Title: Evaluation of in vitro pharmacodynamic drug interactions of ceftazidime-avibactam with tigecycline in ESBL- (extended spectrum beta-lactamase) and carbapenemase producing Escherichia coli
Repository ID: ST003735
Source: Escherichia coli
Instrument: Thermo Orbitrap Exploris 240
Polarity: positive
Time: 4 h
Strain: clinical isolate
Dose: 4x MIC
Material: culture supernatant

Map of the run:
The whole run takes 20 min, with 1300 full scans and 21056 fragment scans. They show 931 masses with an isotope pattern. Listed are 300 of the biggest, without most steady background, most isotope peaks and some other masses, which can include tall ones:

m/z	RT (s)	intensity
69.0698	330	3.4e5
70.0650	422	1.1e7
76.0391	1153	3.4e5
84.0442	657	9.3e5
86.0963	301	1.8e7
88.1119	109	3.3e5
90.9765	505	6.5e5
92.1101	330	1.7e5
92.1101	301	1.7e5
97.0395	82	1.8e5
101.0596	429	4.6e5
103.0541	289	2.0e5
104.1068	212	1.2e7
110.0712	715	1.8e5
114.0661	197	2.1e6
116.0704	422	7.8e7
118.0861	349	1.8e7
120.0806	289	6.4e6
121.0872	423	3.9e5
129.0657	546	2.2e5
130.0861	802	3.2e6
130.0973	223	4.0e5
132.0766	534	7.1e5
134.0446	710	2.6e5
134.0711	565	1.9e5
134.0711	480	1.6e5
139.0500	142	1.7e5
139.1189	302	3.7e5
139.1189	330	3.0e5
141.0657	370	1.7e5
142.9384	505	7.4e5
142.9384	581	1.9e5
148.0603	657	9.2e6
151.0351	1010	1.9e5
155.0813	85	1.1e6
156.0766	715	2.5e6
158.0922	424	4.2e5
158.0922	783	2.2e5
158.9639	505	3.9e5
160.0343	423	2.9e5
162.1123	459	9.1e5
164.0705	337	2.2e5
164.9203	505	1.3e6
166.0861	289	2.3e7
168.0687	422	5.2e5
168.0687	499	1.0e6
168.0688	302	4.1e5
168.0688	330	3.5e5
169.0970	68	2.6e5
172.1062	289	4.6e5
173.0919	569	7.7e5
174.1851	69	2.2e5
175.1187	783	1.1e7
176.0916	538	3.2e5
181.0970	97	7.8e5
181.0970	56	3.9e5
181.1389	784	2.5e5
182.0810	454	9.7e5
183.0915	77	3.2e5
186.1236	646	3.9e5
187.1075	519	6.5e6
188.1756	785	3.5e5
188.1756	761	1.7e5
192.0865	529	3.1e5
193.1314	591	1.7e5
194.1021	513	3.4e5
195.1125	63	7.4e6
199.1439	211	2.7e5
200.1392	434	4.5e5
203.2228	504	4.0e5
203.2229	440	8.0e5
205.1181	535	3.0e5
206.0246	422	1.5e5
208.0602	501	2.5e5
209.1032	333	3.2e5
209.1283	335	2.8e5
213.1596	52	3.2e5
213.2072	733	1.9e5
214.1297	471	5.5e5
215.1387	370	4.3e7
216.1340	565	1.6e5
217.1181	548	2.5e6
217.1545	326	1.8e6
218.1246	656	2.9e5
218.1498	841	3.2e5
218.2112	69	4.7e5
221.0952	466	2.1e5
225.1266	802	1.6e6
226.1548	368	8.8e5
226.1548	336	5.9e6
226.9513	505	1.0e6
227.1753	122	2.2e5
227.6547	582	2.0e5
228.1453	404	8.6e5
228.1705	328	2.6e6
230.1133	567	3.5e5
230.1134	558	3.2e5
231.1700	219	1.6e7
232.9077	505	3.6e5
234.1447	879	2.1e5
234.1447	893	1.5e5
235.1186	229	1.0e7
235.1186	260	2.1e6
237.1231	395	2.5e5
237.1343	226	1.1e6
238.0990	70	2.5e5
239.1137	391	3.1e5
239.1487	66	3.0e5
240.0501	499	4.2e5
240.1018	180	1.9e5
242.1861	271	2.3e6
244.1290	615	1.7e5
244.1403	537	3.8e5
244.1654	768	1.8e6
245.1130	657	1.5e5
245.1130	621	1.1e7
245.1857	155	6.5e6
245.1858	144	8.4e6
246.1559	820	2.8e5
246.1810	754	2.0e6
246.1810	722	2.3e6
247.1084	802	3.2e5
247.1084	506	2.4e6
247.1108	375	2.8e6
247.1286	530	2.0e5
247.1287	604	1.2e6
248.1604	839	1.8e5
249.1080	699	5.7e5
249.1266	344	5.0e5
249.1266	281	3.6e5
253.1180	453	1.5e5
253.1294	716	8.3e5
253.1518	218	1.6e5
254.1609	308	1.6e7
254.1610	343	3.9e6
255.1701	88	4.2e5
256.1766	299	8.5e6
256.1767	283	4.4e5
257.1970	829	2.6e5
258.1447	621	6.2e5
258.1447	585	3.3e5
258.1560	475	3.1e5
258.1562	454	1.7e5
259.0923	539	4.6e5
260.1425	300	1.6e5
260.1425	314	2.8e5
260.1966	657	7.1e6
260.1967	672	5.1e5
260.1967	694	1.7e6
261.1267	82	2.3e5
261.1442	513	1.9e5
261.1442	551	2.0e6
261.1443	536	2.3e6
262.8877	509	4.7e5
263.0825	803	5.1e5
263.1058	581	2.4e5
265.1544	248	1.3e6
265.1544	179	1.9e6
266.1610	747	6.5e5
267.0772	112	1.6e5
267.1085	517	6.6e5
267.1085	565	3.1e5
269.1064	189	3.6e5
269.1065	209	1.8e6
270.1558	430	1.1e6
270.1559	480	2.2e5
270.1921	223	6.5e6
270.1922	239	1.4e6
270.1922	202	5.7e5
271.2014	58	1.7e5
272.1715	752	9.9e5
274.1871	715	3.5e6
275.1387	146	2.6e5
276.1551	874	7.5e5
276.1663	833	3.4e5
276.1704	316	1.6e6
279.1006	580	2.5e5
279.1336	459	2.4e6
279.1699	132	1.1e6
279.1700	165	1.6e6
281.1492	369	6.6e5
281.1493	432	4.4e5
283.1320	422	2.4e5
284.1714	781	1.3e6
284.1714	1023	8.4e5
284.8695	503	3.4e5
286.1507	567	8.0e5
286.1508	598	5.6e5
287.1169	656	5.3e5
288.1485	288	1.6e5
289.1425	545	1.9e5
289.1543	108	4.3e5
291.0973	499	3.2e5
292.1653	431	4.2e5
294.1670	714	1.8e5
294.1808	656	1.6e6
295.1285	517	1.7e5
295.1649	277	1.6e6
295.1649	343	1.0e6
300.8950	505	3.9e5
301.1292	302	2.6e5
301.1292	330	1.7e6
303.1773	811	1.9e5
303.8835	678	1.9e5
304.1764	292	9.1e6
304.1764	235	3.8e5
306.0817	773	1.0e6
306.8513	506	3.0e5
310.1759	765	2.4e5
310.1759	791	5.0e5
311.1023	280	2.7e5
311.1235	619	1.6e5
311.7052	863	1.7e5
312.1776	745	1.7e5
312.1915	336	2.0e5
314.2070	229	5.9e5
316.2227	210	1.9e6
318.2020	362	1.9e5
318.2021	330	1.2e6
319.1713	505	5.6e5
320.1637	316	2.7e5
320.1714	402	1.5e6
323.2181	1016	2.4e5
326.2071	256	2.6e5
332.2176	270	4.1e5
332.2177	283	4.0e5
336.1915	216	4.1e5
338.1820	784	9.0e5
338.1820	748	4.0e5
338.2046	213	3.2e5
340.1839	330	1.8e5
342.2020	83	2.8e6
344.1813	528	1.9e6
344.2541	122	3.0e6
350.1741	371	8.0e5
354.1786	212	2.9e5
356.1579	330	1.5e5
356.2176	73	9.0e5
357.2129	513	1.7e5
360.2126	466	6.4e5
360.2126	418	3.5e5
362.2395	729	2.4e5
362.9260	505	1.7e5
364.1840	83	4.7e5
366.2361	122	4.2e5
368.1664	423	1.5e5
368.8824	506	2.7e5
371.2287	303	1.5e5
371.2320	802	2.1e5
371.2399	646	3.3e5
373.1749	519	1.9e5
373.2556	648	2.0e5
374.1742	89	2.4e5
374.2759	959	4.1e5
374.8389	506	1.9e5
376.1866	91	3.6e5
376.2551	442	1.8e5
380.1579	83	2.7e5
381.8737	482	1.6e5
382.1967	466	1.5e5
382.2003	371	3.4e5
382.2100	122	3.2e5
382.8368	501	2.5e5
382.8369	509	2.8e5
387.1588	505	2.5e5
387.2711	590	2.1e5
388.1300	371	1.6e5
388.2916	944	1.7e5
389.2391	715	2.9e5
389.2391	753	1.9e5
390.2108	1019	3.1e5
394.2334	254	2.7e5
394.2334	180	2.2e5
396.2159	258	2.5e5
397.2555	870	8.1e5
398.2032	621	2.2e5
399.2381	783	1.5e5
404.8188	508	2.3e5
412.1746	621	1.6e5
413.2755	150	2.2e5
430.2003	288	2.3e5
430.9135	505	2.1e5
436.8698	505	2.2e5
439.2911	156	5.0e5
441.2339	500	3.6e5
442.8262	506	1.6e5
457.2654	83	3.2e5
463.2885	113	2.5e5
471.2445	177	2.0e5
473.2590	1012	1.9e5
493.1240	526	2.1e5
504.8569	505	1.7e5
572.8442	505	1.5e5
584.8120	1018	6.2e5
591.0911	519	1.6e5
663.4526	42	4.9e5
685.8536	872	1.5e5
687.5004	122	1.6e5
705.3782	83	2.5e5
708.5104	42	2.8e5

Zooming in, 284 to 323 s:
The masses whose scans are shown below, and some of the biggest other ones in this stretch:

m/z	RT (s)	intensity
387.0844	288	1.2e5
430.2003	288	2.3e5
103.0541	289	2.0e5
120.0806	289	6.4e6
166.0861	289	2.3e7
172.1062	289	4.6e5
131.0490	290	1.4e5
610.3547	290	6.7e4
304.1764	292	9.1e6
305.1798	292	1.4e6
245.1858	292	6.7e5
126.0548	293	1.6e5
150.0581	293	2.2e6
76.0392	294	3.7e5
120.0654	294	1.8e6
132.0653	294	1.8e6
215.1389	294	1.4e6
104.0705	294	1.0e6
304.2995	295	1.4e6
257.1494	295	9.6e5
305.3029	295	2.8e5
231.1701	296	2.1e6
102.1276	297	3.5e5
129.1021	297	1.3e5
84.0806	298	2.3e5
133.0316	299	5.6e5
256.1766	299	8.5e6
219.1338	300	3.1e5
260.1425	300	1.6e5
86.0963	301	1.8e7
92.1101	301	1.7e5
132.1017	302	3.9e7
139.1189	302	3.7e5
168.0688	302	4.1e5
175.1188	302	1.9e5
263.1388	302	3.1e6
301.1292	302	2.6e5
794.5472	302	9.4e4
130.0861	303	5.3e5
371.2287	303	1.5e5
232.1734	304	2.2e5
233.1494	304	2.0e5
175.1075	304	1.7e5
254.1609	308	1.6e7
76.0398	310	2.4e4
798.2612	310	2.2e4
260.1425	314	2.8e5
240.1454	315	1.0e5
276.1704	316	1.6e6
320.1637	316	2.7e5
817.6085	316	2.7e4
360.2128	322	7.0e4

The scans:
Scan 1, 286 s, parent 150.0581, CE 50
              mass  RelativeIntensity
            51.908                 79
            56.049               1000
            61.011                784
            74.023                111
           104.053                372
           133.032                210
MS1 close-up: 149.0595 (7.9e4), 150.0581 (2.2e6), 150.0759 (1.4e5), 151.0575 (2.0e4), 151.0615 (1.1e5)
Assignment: C5H11NO2S, seen as [M+H]+; assigned to Methionine, CSCCC(N)C(=O)O. Likely class: Carboxylic acids and derivatives.
Chance of each structure for C5H11NO2S [M+H]+:
  Methionine, CSCCC(N)C(=O)O (0.90)
  something else (0.10)
Annotated peaks:
  56.049 = C3H6N+ loss of C2H6O2S
  61.011 = C2H5S+ loss of C3H7NO2
  74.023 = C2H4NO2+ loss of C3H8S
  104.053 = C4H10NS+ loss of CH2O2
  133.032 = C5H9O2S+ loss of NH3

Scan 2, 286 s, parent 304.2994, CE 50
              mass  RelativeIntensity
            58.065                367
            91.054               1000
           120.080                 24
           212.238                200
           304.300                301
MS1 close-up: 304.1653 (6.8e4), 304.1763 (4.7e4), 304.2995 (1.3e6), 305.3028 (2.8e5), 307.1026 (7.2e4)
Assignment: The ion is C21H38N+. Likely class: Benzene and substituted derivatives.
Annotated peaks:
  58.065 = C3H8N+
  91.054 = C7H7+
  212.238 = C14H30N+ loss of C7H8
  304.300 = C21H38N+ precursor

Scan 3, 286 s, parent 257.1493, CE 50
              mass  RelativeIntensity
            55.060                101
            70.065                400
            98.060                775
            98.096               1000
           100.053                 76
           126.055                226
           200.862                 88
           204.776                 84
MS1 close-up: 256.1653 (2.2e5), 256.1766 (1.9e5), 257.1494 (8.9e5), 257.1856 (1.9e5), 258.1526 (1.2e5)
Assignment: The ion is C12H21N2O4+. Likely class: Carboxylic acids and derivatives.
Annotated peaks:
  70.065 = C4H8N+
  98.060 = C5H8NO+
  98.096 = C6H12N+
  126.055 = C6H8NO2+

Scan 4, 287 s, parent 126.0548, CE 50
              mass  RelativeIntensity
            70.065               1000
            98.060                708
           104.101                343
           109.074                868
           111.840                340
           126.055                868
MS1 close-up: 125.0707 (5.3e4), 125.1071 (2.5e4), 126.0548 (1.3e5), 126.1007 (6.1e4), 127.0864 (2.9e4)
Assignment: The ion is C6H8NO2+.
Annotated peaks:
  70.065 = C4H8N+ loss of C2O2
  98.060 = C5H8NO+ loss of CO
  126.055 = C6H8NO2+ precursor

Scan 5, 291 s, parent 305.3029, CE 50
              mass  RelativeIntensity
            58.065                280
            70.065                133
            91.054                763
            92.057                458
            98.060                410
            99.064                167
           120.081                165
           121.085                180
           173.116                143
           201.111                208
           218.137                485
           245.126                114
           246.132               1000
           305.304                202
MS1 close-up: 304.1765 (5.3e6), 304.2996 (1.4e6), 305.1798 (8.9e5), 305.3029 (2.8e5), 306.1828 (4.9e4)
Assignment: The ion is C21H38N+. The selected precursor is its M+1 isotope peak. The spectrum may be mixed.

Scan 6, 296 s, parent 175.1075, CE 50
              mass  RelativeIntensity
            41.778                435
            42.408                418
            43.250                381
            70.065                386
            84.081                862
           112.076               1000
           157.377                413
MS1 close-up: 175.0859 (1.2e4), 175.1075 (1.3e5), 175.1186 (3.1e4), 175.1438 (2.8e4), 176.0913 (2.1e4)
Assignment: The ion is C7H15N2O3+. Likely class: Carboxylic acids and derivatives.
Chance of each structure for C7H14N2O3 [M+H]+:
  N-epsilon-Formyl-L-lysine, NC(CCCCNC=O)C(=O)O (0.14)
  something else (0.86)
Annotated peaks:
  70.065 = C4H8N+
  84.081 = C5H10N+ loss of C2H5NO3
  112.076 = C6H10NO+ loss of CH5NO2

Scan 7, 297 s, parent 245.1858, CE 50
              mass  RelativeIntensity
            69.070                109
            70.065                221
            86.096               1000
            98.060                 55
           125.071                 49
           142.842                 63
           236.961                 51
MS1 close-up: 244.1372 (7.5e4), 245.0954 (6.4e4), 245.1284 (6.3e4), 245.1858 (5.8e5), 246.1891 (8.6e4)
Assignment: [M+H]+ of C12H24N2O3; a weak lead is H-Leu-Ile-OH, CCC(C)C(NC(=O)C(N)CC(C)C)C(=O)O or something close to it. Likely class: Carboxylic acids and derivatives.
Annotated peaks:
  69.070 = C5H9+
  70.065 = C4H8N+
  86.096 = C5H12N+
  98.060 = C5H8NO+
  125.071 = C6H9N2O+

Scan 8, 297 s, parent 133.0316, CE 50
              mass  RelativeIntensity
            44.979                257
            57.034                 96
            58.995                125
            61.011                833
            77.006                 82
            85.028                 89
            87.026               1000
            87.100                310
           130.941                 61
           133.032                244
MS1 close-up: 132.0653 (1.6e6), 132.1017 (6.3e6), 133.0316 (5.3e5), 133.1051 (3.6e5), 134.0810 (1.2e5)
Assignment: C5H9O2S+; most likely C5H8O2S as [M+H]+. No structure assigned.
Chance of each structure for C5H8O2S [M+H]+:
  3-methylsulfanyloxolan-2-one, CSC1CCOC1=O (0.19)
  something else (0.81)
Annotated peaks:
  44.979 = CHS+ loss of C4H8O2
  57.034 = C3H5O+ loss of C2H4OS
  58.995 = C2H3S+ loss of C3H6O2
  61.011 = C2H5S+ loss of C3H4O2
  77.006 = C2H5OS+ loss of C3H4O
  85.028 = C4H5O2+ loss of CH4S
  87.026 = C4H7S+ loss of CH2O2
  133.032 = C5H9O2S+ precursor

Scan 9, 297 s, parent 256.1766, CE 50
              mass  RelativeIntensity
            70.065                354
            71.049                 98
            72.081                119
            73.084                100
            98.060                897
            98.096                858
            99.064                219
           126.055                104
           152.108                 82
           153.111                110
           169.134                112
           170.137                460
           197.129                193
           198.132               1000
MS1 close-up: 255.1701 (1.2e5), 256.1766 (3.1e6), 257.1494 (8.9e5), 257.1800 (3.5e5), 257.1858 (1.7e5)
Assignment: C11H22N5O2+; most likely C11H21N5O2 as [M+H]+. No structure assigned. Likely class: Carboxylic acids and derivatives. A better scan would help confirm this.
Chance of each structure for C11H21N5O2 [M+H]+:
  CC(C)C1NC(=O)C(CCCNC(=N)N)NC1=O (in silico) (0.18)
  something else (0.82)
Annotated peaks:
  70.065 = C4H8N+
  71.049 = C4H7O+
  72.081 = C4H10N+
  98.060 = C5H8NO+
  98.096 = C6H12N+
  126.055 = C6H8NO2+
  152.108 = C9H14NO+
  169.134 = C9H17N2O+ loss of C2H5N3O
  197.129 = C10H17N2O2+ loss of CH5N3

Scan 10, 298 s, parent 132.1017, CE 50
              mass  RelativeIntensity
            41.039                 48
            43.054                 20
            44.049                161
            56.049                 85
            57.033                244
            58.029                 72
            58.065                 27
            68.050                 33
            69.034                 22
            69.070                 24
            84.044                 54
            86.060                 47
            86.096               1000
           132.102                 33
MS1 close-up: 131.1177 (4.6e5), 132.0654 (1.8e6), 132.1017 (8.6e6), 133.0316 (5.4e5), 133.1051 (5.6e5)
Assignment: [M+H]+ of C6H13NO2; probably Leucine, CC(C)CC(N)C(=O)O or a near isomer. Likely class: Carboxylic acids and derivatives.
Annotated peaks:
  41.039 = C3H5+ loss of C3H9NO2
  44.049 = C2H6N+ loss of C4H8O2
  56.049 = C3H6N+ loss of C3H8O2
  57.033 = C3H5O+ loss of C3H9NO
  58.029 = C2H4NO+ loss of C4H10O
  84.044 = C4H6NO+
  86.060 = C4H8NO+ loss of C2H6O
  86.096 = C5H12N+ loss of CH2O2
  132.102 = C6H14NO2+ precursor

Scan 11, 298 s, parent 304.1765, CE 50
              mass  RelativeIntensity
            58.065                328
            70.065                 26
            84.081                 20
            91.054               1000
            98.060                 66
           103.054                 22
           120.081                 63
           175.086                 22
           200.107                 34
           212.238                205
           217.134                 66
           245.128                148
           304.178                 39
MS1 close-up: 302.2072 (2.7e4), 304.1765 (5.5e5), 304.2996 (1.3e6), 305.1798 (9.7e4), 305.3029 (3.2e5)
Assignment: [M+H]+ of C15H21N5O2; probably N=C(N)NCCCC1NC(=O)C(Cc2ccccc2)NC1=O or a near isomer. Likely class: Carboxylic acids and derivatives. The spectrum may be mixed.
Annotated peaks:
  58.065 = C3H8N+
  91.054 = C7H7+
  98.060 = C5H8NO+
  120.081 = C8H10N+
  217.134 = C13H17N2O+ loss of C2H5N3O
  245.128 = C14H17N2O2+ loss of CH5N3
  304.178 = C15H22N5O2+ precursor

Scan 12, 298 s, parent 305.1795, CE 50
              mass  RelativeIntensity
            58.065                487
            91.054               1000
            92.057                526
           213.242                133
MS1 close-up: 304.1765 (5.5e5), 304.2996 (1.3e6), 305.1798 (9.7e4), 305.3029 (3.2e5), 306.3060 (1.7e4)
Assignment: [M+H]+ of C15H21N5O2; probably N=C(N)NCCCC1NC(=O)C(Cc2ccccc2)NC1=O or a near isomer. Likely class: Carboxylic acids and derivatives. The selected precursor is its M+1 isotope peak. The spectrum may be mixed.

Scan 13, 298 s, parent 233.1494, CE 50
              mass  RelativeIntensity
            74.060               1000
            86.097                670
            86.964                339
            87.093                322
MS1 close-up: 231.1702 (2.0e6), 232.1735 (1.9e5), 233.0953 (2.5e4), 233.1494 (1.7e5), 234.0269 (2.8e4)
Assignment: C10H21N2O4+; most likely C10H20N2O4 as [M+H]+. No structure assigned. Likely class: Carboxylic acids and derivatives.
Annotated peaks:
  74.060 = C3H8NO+
  86.097 = C5H12N+

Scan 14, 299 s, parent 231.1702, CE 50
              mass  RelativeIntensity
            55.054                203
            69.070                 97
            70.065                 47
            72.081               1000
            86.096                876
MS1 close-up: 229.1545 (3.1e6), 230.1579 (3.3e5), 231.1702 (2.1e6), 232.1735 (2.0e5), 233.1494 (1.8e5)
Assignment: [M+H]+ of C11H22N2O3; a weak lead is ValylIsoleucine, CCC(C)C(NC(=O)C(N)C(C)C)C(=O)O or something close to it. Likely class: Carboxylic acids and derivatives.
Annotated peaks:
  55.054 = C4H7+
  69.070 = C5H9+
  70.065 = C4H8N+
  72.081 = C4H10N+
  86.096 = C5H12N+

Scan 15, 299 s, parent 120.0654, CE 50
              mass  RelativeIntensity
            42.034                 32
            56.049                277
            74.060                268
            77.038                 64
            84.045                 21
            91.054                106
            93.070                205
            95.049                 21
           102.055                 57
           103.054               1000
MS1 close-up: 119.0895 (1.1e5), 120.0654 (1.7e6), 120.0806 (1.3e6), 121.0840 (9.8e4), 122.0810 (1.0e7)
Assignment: The ion is C4H10NO3+.

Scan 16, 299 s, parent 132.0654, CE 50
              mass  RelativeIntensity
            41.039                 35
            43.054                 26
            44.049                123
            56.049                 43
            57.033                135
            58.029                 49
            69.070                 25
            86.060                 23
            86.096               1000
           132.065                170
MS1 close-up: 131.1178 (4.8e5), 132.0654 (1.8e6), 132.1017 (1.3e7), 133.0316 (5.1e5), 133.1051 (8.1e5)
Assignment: The ion is C5H10NO3+. Some main peaks are unassigned, so the spectrum may be mixed. The spectrum may be mixed.

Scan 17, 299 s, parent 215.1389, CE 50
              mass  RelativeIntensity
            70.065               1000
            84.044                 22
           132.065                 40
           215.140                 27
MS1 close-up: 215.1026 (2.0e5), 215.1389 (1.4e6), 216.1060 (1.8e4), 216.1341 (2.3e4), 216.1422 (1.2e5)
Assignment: [M+H]+ of C10H18N2O3; probably H-Pro-Val-OH, CC(C)C(NC(=O)C1CCCN1)C(=O)O or a near isomer. Likely class: Carboxylic acids and derivatives.
Annotated peaks:
  70.065 = C4H8N+
  132.065 = C5H10NO3+ loss of C5H9N
  215.140 = C10H19N2O3+ precursor

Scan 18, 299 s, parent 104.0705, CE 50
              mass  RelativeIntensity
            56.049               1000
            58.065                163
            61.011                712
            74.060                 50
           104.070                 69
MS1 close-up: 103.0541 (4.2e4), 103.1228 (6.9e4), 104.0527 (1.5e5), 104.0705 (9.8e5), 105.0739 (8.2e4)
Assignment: C4H10NO2+; most likely C4H9NO2 as [M+H]+. No structure assigned.
Chance of each structure for C4H9NO2 [M+H]+:
  (3-aminooxetan-3-yl)methanol, NC1(CO)COC1 (0.11)
  something else (0.89)
Annotated peaks:
  56.049 = C3H6N+ loss of CH4O2
  58.065 = C3H8N+ loss of CH2O2
  74.060 = C3H8NO+ loss of CH2O
  104.070 = C4H10NO2+ precursor

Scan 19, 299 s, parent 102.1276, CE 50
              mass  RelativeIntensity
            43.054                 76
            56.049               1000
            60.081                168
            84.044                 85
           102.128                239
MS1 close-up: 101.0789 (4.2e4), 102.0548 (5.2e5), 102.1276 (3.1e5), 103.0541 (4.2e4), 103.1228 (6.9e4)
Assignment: C6H16N+; most likely C6H15N as [M+H]+. No structure assigned. The spectrum may be mixed.

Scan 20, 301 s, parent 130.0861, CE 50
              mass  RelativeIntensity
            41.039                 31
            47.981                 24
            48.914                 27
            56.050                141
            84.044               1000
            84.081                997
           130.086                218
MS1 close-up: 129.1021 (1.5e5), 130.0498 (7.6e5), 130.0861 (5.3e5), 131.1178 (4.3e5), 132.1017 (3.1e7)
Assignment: Tentatively Pipecolic acid, O=C(O)C1CCCCN1 (C6H11NO2, [M+H]+). Likely class: Carboxylic acids and derivatives. The spectrum may be mixed.
Chance of each structure for C6H11NO2 [M+H]+:
  Pipecolic acid, O=C(O)C1CCCCN1 (0.70)
  something else (0.30)
Annotated peaks:
  56.050 = C3H6N+ loss of C3H6O2
  84.044 = C4H6NO+ loss of C2H6O
  84.081 = C5H10N+ loss of CH2O2
  130.086 = C6H12NO2+ precursor

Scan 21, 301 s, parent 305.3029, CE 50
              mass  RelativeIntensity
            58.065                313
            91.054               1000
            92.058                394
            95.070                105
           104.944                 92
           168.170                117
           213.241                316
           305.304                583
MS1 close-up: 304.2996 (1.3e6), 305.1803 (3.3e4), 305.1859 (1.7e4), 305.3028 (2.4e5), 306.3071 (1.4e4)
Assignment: Benzododecinium, CCCCCCCCCCCC[N+](C)(C)Cc1ccccc1 or a close isomer (C21H38N, [M]+). Likely class: Benzene and substituted derivatives. The selected precursor is its M+1 isotope peak.

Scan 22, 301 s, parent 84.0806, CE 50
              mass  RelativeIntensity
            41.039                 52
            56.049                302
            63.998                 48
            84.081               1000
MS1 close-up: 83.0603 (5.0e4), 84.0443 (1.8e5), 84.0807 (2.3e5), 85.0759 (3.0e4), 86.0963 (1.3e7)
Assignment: C5H10N+; most likely C5H9N as [M+H]+. No structure assigned.
Annotated peaks:
  41.039 = C3H5+ loss of C2H5N
  56.049 = C3H6N+ loss of C2H4
  84.081 = C5H10N+ precursor

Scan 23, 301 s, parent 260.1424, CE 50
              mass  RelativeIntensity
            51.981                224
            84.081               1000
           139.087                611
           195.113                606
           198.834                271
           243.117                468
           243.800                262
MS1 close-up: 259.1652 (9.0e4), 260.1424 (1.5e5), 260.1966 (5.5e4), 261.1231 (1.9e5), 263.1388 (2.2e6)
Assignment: The ion is C11H22N3O2S+. A better scan would help confirm this.
Annotated peaks:
  84.081 = C5H10N+
  139.087 = C7H11N2O+
  195.113 = C10H15N2O2+
  243.117 = C11H19N2O2S+ loss of NH3

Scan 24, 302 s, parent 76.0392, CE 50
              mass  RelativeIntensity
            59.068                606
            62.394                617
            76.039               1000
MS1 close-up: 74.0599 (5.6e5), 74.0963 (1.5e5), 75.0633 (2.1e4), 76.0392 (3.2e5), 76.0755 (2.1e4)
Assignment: Best ion formula, uncertain: C2H6NO2+. A better scan would help confirm this.

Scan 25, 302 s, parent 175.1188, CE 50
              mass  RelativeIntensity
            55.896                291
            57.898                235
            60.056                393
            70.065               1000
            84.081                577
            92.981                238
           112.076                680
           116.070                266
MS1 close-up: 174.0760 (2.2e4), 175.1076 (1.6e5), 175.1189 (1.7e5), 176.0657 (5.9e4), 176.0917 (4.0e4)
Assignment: Likely Arginine, NC(N)=NCCCC(N)C(=O)O (C6H14N4O2, [M+H]+). Likely class: Carboxylic acids and derivatives.
Chance of each structure for C6H14N4O2 [M+H]+:
  Arginine, NC(N)=NCCCC(N)C(=O)O (0.72)
  something else (0.28)
Annotated peaks:
  70.065 = C4H8N+
  84.081 = C5H10N+ loss of CH5N3O2
  116.070 = C5H10NO2+ loss of CH5N3

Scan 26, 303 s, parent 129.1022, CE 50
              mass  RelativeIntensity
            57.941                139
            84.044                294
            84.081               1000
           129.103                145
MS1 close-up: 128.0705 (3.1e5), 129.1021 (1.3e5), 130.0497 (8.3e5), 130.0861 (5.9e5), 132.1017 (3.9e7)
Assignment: C6H13N2O+; most likely C6H12N2O as [M+H]+. No structure assigned.
Chance of each structure for C6H12N2O [M+H]+:
  NC1CCCCNC1=O (0.25)
  something else (0.75)
Annotated peaks:
  84.044 = C4H6NO+ loss of C2H7N
  84.081 = C5H10N+ loss of CH3NO
  129.103 = C6H13N2O+ precursor

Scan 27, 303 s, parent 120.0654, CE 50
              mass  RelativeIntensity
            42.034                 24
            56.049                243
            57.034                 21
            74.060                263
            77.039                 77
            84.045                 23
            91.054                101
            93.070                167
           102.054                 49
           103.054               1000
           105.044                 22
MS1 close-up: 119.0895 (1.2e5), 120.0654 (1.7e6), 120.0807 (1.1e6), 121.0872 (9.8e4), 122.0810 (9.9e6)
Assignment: The ion is C4H10NO3+.

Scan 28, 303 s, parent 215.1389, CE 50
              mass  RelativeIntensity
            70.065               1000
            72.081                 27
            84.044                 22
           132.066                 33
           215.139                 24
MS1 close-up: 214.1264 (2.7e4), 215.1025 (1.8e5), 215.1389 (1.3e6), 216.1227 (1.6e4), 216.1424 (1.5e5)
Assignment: [M+H]+ of C10H18N2O3; probably H-Pro-Val-OH, CC(C)C(NC(=O)C1CCCN1)C(=O)O or a near isomer. Likely class: Carboxylic acids and derivatives.
Annotated peaks:
  70.065 = C4H8N+
  215.139 = C10H19N2O3+ precursor

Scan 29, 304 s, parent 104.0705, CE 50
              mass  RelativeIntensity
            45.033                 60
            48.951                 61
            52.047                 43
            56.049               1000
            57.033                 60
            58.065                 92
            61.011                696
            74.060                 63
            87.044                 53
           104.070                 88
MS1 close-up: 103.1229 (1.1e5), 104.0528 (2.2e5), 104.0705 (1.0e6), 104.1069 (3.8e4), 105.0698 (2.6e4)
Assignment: C4H10NO2+; most likely C4H9NO2 as [M+H]+. No structure assigned.
Chance of each structure for C4H9NO2 [M+H]+:
  (3-aminooxetan-3-yl)methanol, NC1(CO)COC1 (0.11)
  something else (0.89)
Annotated peaks:
  45.033 = C2H5O+ loss of C2H5NO
  56.049 = C3H6N+ loss of CH4O2
  57.033 = C3H5O+ loss of CH5NO
  58.065 = C3H8N+ loss of CH2O2
  74.060 = C3H8NO+ loss of CH2O
  87.044 = C4H7O2+ loss of NH3
  104.070 = C4H10NO2+ precursor

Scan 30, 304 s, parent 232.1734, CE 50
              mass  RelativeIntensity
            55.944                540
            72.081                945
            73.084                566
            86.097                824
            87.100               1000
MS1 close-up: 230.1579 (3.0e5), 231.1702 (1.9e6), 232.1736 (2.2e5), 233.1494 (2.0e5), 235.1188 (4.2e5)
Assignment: The ion is C11H23N2O3+. The selected precursor is its M+1 isotope peak.

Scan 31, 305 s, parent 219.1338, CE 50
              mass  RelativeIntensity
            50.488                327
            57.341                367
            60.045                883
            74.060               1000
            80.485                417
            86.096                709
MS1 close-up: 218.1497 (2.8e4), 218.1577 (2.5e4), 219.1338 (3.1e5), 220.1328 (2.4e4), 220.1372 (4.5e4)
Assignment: The ion is C9H19N2O4+. Likely class: Carboxylic acids and derivatives.
Chance of each structure for C9H18N2O4 [M+H]+:
  Serylleucine, CC(C)CC(NC(=O)C(N)CO)C(=O)O (0.30)
  something else (0.70)
Annotated peaks:
  60.045 = C2H6NO+
  74.060 = C3H8NO+
  86.096 = C5H12N+

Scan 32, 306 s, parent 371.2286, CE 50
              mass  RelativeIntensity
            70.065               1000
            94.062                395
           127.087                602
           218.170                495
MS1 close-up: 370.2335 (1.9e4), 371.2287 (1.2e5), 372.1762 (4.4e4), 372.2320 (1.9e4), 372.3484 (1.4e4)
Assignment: C17H31N4O5+; most likely C17H30N4O5 as [M+H]+. No structure assigned. Likely class: Polypeptides. A better scan would help confirm this.
Chance of each structure for C17H30N4O5 [M+H]+:
  CC(C)C(NC(=O)C(NC(=O)C1CCCN1C(=O)CN)C(C)C)C(=O)O (in silico) (0.20)
  something else (0.80)
Annotated peaks:
  70.065 = C4H8N+
  127.087 = C6H11N2O+

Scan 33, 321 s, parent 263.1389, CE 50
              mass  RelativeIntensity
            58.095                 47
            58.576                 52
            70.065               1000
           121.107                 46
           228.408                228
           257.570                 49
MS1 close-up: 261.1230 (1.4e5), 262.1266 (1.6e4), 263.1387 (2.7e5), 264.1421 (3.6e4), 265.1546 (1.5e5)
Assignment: C14H19N2O3+; most likely C14H18N2O3 as [M+H]+. No structure assigned. A better scan would help confirm this.
Chance of each structure for C14H18N2O3 [M+H]+:
  Prolylyphenylalanine, O=C(O)C(Cc1ccccc1)NC(=O)C1CCCN1 (0.10)
  something else (0.90)
Annotated peaks:
  70.065 = C4H8N+

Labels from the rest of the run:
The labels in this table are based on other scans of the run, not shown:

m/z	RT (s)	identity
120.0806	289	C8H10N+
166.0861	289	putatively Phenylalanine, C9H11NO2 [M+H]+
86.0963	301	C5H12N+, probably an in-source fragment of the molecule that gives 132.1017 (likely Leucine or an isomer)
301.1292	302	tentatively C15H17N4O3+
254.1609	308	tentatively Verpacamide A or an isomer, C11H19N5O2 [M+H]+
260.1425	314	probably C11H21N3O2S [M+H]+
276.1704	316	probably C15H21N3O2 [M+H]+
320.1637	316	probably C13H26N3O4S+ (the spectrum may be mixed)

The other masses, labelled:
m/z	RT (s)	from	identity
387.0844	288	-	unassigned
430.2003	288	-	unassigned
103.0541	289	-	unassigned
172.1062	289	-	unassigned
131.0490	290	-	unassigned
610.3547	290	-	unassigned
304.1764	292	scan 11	likely N=C(N)NCCCC1NC(=O)C(Cc2ccccc2)NC1=O or an isomer, C15H21N5O2 [M+H]+ (the spectrum may be mixed)
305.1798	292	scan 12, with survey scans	probably an isotope peak of 304.1764
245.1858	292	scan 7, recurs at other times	tentatively H-Leu-Ile-OH or an isomer, C12H24N2O3 [M+H]+ (perhaps background, or a peak's tail)
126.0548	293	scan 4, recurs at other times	C6H8NO2+ (perhaps background, or a peak's tail)
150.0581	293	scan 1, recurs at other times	Methionine, C5H11NO2S [M+H]+ (perhaps background, or a peak's tail)
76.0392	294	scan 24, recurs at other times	tentatively C2H6NO2+ (perhaps background, or a peak's tail)
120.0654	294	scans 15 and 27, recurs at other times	probably C4H10NO3+ (perhaps background, or a peak's tail)
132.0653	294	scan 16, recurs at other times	probably C5H10NO3+ (the spectrum may be mixed) (perhaps background, or a peak's tail)
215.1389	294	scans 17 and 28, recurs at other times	likely H-Pro-Val-OH or an isomer, C10H18N2O3 [M+H]+ (perhaps background, or a peak's tail)
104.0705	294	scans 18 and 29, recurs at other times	probably C4H9NO2 [M+H]+ (perhaps background, or a peak's tail)
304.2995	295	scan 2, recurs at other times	C21H38N+ (perhaps background, or a peak's tail)
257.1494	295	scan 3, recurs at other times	C12H21N2O4+ (perhaps background, or a peak's tail)
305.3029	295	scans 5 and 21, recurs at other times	perhaps an isotope peak of C21H38N+ (perhaps background, or a peak's tail)
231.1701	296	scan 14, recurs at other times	tentatively ValylIsoleucine or an isomer, C11H22N2O3 [M+H]+ (perhaps background, or a peak's tail)
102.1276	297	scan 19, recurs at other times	probably C6H15N [M+H]+ (the spectrum may be mixed) (perhaps background, or a peak's tail)
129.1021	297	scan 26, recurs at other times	probably C6H12N2O [M+H]+ (perhaps background, or a peak's tail)
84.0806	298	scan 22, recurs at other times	probably C5H9N [M+H]+ (perhaps background, or a peak's tail)
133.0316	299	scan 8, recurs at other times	probably C5H8O2S [M+H]+ (perhaps background, or a peak's tail)
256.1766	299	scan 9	probably C11H21N5O2 [M+H]+
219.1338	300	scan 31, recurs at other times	C9H19N2O4+ (perhaps background, or a peak's tail)
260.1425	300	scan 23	probably C11H22N3O2S+
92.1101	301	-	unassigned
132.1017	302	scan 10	likely Leucine or an isomer, C6H13NO2 [M+H]+
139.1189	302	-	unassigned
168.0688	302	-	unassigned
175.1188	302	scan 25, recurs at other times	likely Arginine, C6H14N4O2 [M+H]+ (perhaps background, or a peak's tail)
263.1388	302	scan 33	probably C14H18N2O3 [M+H]+
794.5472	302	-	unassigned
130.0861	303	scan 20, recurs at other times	tentatively Pipecolic acid, C6H11NO2 [M+H]+ (the spectrum may be mixed) (perhaps background, or a peak's tail)
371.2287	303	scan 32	probably C17H30N4O5 [M+H]+
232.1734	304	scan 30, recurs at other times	perhaps an isotope peak of C11H23N2O3+ (perhaps background, or a peak's tail)
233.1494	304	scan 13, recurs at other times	probably C10H20N2O4 [M+H]+ (perhaps background, or a peak's tail)
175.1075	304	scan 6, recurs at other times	C7H15N2O3+ (perhaps background, or a peak's tail)
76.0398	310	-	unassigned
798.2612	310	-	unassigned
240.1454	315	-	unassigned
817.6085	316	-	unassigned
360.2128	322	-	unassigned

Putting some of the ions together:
- At 302 s, 2 masses probably come from one molecule, likely Leucine or an isomer (C6H13NO2): 132.1017 [M+H]+ and 86.0963 fragment.